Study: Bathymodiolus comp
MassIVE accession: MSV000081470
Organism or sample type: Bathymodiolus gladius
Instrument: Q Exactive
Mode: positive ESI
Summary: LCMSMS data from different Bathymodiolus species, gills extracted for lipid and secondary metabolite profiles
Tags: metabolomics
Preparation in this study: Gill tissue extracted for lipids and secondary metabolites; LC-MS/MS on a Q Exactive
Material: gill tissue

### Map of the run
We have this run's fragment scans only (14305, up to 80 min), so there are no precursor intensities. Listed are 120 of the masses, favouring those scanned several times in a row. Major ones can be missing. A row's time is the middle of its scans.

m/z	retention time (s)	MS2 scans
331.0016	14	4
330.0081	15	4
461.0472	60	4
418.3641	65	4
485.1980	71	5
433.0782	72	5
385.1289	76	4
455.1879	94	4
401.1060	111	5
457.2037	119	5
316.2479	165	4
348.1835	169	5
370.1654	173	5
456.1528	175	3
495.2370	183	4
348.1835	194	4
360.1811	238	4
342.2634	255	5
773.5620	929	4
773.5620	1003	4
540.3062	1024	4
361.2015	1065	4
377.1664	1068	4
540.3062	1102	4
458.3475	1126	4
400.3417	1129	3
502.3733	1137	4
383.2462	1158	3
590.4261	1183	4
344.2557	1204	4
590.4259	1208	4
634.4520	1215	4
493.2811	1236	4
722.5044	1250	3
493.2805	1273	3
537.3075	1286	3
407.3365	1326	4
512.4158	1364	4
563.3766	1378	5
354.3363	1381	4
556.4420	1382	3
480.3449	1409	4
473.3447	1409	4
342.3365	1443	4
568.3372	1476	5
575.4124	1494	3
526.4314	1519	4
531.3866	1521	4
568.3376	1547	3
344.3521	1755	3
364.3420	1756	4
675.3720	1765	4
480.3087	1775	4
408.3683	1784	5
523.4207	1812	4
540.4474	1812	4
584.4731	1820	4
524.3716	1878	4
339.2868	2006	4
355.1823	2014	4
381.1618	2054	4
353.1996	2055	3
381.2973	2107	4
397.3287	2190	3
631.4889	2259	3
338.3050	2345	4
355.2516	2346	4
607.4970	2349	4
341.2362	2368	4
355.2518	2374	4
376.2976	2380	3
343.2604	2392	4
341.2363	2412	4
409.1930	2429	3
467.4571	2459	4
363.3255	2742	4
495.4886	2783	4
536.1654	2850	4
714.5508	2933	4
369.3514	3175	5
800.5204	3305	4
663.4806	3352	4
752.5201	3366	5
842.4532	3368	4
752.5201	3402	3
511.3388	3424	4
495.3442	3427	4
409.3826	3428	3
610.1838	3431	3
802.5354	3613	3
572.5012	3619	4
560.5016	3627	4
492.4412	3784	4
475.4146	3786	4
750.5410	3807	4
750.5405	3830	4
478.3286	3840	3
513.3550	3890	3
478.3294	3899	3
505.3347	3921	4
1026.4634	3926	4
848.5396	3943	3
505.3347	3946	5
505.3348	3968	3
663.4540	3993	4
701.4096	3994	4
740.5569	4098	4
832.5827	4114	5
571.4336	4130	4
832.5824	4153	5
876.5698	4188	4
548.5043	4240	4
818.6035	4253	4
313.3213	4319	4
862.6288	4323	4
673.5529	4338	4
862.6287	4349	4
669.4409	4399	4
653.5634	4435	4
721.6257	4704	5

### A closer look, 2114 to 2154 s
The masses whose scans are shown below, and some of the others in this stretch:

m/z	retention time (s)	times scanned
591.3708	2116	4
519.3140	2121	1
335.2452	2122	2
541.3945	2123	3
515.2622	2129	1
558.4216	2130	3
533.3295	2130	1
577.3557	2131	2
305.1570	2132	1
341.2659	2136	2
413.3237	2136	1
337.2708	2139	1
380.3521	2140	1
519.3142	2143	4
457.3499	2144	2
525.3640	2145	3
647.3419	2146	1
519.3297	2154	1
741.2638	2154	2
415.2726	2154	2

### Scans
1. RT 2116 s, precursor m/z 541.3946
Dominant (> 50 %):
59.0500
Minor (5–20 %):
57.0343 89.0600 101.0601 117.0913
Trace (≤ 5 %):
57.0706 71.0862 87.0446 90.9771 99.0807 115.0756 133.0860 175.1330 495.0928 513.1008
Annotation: [M+H]+ of C27H56O10; probably PPG (9), CC(O)COC(C)COC(C)COC(C)COC(C)COC(C)COC(C)COC(C)COC(C)CO or a near isomer.
Peaks:
  57.0343 = C3H5O+
  59.0500 = C3H7O+
  89.0600 = C4H9O2+
  101.0601 = C5H9O2+
  117.0913 = C6H13O2+
  133.0860 = C6H13O3+
Structure candidates for C27H56O10 [M+H]+, most likely first:
  PPG (9), CC(O)COC(C)COC(C)COC(C)COC(C)COC(C)COC(C)COC(C)COC(C)CO, p=0.36
  none of these, p=0.64

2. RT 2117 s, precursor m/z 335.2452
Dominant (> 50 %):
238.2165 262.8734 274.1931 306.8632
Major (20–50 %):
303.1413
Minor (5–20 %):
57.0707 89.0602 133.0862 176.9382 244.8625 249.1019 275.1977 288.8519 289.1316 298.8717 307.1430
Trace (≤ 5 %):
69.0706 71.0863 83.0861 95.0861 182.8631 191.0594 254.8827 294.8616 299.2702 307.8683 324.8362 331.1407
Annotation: Fragments with one fitting formula: 133.0862 C6H13O3+, 89.0602 C4H9O2+. No formula scored well. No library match.

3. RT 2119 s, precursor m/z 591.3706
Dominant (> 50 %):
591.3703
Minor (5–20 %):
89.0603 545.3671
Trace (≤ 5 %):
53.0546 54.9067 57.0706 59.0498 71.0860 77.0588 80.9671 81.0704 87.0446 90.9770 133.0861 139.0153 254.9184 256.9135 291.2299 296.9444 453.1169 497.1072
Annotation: Precursor loses CH2O2 to 545.3671. Fragments with one fitting formula: 133.0861 C6H13O3+, 89.0603 C4H9O2+, 87.0446 C4H7O2+, 81.0704 C6H9+, 71.0860 C5H11+, 59.0498 C3H7O+, 57.0706 C4H9+. Often a marker: 133.0861 (polyethylene glycol unit), 89.0603 (polyethylene glycol unit); isomers are possible. No formula scored well. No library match.

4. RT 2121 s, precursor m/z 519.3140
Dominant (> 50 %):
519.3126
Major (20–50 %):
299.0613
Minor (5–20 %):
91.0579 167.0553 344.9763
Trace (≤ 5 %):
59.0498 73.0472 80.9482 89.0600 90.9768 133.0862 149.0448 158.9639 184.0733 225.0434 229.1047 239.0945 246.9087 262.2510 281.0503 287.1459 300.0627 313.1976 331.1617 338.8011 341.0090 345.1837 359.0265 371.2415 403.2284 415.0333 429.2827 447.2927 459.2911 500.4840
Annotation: Reads as siloxane background ion.

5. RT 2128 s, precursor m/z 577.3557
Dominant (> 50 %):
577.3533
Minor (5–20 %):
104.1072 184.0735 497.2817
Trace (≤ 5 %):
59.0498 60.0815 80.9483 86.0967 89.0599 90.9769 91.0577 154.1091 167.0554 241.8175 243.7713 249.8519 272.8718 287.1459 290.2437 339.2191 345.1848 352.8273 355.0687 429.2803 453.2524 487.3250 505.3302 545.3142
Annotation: Fragments with one fitting formula: 104.1072 C5H14NO+, 89.0599 C4H9O2+, 86.0967 C5H12N+, 59.0498 C3H7O+. Often a marker: 104.1072 (choline), 89.0599 (polyethylene glycol unit); isomers are possible. No formula scored well. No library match.

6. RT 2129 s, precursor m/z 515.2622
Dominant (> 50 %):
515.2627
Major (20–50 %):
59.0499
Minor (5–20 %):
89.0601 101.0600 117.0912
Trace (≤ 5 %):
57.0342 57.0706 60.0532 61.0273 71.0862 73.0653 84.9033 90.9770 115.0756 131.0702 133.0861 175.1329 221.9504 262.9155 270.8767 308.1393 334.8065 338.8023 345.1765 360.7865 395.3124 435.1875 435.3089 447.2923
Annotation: Fragments with one fitting formula: 133.0861 C6H13O3+, 131.0702 C6H11O3+, 117.0912 C6H13O2+, 115.0756 C6H11O2+, 101.0600 C5H9O2+, 89.0601 C4H9O2+, 73.0653 C4H9O+, 71.0862 C5H11+. Often a marker: 89.0601 (polyethylene glycol unit); isomers are possible. No formula scored well. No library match.

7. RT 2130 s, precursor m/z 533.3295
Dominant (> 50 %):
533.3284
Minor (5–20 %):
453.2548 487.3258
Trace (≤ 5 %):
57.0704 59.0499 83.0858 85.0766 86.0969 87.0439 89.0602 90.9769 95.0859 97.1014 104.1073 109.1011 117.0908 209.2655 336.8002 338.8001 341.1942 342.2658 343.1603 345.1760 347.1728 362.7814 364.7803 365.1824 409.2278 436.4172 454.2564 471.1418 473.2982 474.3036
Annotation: Tentative composition C23H45N6O8+. This spectrum alone may not be enough to confirm it.

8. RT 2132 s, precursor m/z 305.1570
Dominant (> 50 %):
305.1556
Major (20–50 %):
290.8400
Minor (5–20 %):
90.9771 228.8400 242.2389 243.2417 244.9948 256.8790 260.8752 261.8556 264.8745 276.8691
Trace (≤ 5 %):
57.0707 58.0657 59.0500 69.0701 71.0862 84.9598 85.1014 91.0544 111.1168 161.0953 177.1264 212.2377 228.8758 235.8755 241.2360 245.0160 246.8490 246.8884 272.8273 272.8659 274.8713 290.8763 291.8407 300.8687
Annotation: Fragments with one fitting formula: 111.1168 C8H15+, 91.0544 C7H7+, 85.1014 C6H13+, 71.0862 C5H11+, 69.0701 C5H9+, 58.0657 C3H8N+. No formula scored well. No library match.

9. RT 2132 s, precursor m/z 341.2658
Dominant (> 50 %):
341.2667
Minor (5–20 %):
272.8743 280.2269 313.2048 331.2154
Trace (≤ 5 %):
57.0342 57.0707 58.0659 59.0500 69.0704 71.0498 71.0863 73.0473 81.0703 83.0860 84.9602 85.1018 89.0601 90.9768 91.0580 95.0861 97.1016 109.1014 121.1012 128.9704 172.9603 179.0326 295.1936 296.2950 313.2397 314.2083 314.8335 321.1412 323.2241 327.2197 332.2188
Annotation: Fragments with one fitting formula: 97.1016 C7H13+, 95.0861 C7H11+, 83.0860 C6H11+, 81.0703 C6H9+. No formula scored well. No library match.

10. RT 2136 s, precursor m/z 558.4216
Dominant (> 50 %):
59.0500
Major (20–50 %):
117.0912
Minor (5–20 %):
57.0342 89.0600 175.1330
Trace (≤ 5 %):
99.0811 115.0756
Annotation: Tentatively PPG (9), CC(O)COC(C)COC(C)COC(C)COC(C)COC(C)COC(C)COC(C)COC(C)CO (C27H56O10, [M+NH4]+).
Peaks:
  57.0342 = C3H5O+
  59.0500 = C3H7O+
  89.0600 = C4H9O2+
  115.0756 = C6H11O2+
  117.0912 = C6H13O2+
  175.1330 = C9H19O3+
Structure candidates for C27H56O10 [M+NH4]+, most likely first:
  PPG (9), CC(O)COC(C)COC(C)COC(C)COC(C)COC(C)COC(C)COC(C)COC(C)CO, p=0.58
  none of these, p=0.42

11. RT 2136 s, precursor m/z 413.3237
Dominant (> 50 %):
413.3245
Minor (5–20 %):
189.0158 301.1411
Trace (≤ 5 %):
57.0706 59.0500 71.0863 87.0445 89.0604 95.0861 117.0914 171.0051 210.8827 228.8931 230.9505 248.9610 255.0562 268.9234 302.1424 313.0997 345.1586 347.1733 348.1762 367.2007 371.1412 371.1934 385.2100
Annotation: Fragments with one fitting formula: 95.0861 C7H11+, 87.0445 C4H7O2+. No formula scored well. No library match.

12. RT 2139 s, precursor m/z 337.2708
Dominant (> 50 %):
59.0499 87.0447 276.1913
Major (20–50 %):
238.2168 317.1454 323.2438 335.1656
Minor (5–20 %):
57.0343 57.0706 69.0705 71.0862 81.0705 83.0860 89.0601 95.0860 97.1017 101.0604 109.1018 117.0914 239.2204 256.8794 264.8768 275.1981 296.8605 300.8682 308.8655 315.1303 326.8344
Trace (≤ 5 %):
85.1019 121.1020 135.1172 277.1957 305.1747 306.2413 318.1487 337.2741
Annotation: Fragments with one fitting formula: 117.0914 C6H13O2+, 109.1018 C8H13+, 101.0604 C5H9O2+, 97.1017 C7H13+, 95.0860 C7H11+, 89.0601 C4H9O2+, 87.0447 C4H7O2+, 83.0860 C6H11+, 81.0705 C6H9+, 71.0862 C5H11+, 69.0705 C5H9+. No formula scored well. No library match.

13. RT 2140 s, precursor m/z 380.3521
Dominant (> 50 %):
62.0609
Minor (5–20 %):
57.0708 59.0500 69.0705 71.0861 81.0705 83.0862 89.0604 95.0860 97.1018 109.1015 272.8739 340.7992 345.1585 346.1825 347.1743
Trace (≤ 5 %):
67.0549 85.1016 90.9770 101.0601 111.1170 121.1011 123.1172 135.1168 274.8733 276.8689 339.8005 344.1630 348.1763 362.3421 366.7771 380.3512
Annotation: Lipid: NAE 22:2 (C24H45NO2, [M+H]+).
Peaks:
  57.0708 = C4H9+
  59.0500 = C3H7O+
  62.0609 = C2H8NO+
  67.0549 = C5H7+
  69.0705 = C5H9+
  71.0861 = C5H11+
  81.0705 = C6H9+
  83.0862 = C6H11+
  95.0860 = C7H11+
  97.1018 = C7H13+
  101.0601 = C5H9O2+
  109.1015 = C8H13+
  135.1168 = C10H15+
  362.3421 = C24H44NO+ (H2O lost)
  380.3512 = C24H46NO2+ (precursor)

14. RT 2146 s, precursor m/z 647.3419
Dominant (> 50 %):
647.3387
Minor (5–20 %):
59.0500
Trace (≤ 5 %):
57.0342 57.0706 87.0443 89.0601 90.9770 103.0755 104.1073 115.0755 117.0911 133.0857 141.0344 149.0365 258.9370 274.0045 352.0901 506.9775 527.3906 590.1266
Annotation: Fragments with one fitting formula: 117.0911 C6H13O2+, 115.0755 C6H11O2+, 104.1073 C5H14NO+, 103.0755 C5H11O2+, 89.0601 C4H9O2+, 87.0443 C4H7O2+, 57.0342 C3H5O+. Often a marker: 89.0601 (polyethylene glycol unit); isomers are possible. No formula scored well. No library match.

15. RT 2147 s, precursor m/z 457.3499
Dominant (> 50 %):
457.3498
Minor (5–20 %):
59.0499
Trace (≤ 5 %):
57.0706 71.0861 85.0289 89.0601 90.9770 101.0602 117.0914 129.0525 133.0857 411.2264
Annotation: Fragments with one fitting formula: 117.0914 C6H13O2+, 101.0602 C5H9O2+, 89.0601 C4H9O2+, 85.0289 C4H5O2+, 71.0861 C5H11+, 57.0706 C4H9+. Often a marker: 89.0601 (polyethylene glycol unit); isomers are possible. No formula scored well. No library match.

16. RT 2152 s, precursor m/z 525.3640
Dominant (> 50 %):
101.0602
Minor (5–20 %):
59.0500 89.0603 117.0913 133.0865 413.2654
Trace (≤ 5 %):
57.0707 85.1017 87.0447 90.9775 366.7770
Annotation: Likely formula C26H52O10 ([M+H]+, ion C26H53O10+).
Peaks:
  59.0500 = C3H7O+
  89.0603 = C4H9O2+
  101.0602 = C5H9O2+
  117.0913 = C6H13O2+
  133.0865 = C6H13O3+
Structure candidates for C26H52O10 [M+H]+, most likely first:
  CC(=O)OCC(C)OCC(C)OCC(C)OCC(C)OCC(C)OCC(C)OCC(C)OCC(C)O (in silico), p=0.07
  CC(=O)OC(C)COC(C)COC(C)COC(C)COC(C)COC(C)COC(C)COC(C)CO (in silico), p=0.05
  CC(=O)OCCCOCCCOCCCOCCCOCCCOCCCOCCCOCCCO, p=0.04
  none of these, p=0.84

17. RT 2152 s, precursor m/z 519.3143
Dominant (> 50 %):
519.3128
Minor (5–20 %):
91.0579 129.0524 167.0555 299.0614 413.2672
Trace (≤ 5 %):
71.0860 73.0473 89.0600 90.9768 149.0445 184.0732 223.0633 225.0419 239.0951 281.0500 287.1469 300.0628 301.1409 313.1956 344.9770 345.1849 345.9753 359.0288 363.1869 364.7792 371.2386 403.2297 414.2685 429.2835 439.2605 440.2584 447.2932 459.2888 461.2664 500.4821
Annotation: Reads as siloxane background ion. This scan alone may not settle the call.

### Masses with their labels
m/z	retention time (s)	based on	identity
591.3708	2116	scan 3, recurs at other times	no label (perhaps background, or a peak's tail)
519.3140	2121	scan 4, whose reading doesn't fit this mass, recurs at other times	no label (perhaps background, or a peak's tail)
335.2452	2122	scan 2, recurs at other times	no label (perhaps background, or a peak's tail)
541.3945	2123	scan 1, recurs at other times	likely PPG (9) or an isomer, C27H56O10 [M+H]+, usually a lab contaminant (perhaps background, or a peak's tail)
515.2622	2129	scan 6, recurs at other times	no label (perhaps background, or a peak's tail)
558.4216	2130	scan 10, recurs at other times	tentatively PPG (9), C27H56O10 [M+NH4]+, usually a lab contaminant (perhaps background, or a peak's tail)
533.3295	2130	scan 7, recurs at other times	tentatively C23H45N6O8+ (perhaps background, or a peak's tail)
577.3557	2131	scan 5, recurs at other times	no label (perhaps background, or a peak's tail)
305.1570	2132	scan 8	no label
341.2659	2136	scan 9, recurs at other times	no label (perhaps background, or a peak's tail)
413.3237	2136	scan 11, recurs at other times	no label (perhaps background, or a peak's tail)
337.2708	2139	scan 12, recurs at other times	no label (perhaps background, or a peak's tail)
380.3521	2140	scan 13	NAE 22:2, C24H45NO2 [M+H]+
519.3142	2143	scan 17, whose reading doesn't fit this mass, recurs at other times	no label (perhaps background, or a peak's tail)
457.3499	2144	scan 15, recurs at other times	no label (perhaps background, or a peak's tail)
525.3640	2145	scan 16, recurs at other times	probably C26H52O10 [M+H]+ (perhaps background, or a peak's tail)
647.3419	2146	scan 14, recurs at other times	no label (perhaps background, or a peak's tail)
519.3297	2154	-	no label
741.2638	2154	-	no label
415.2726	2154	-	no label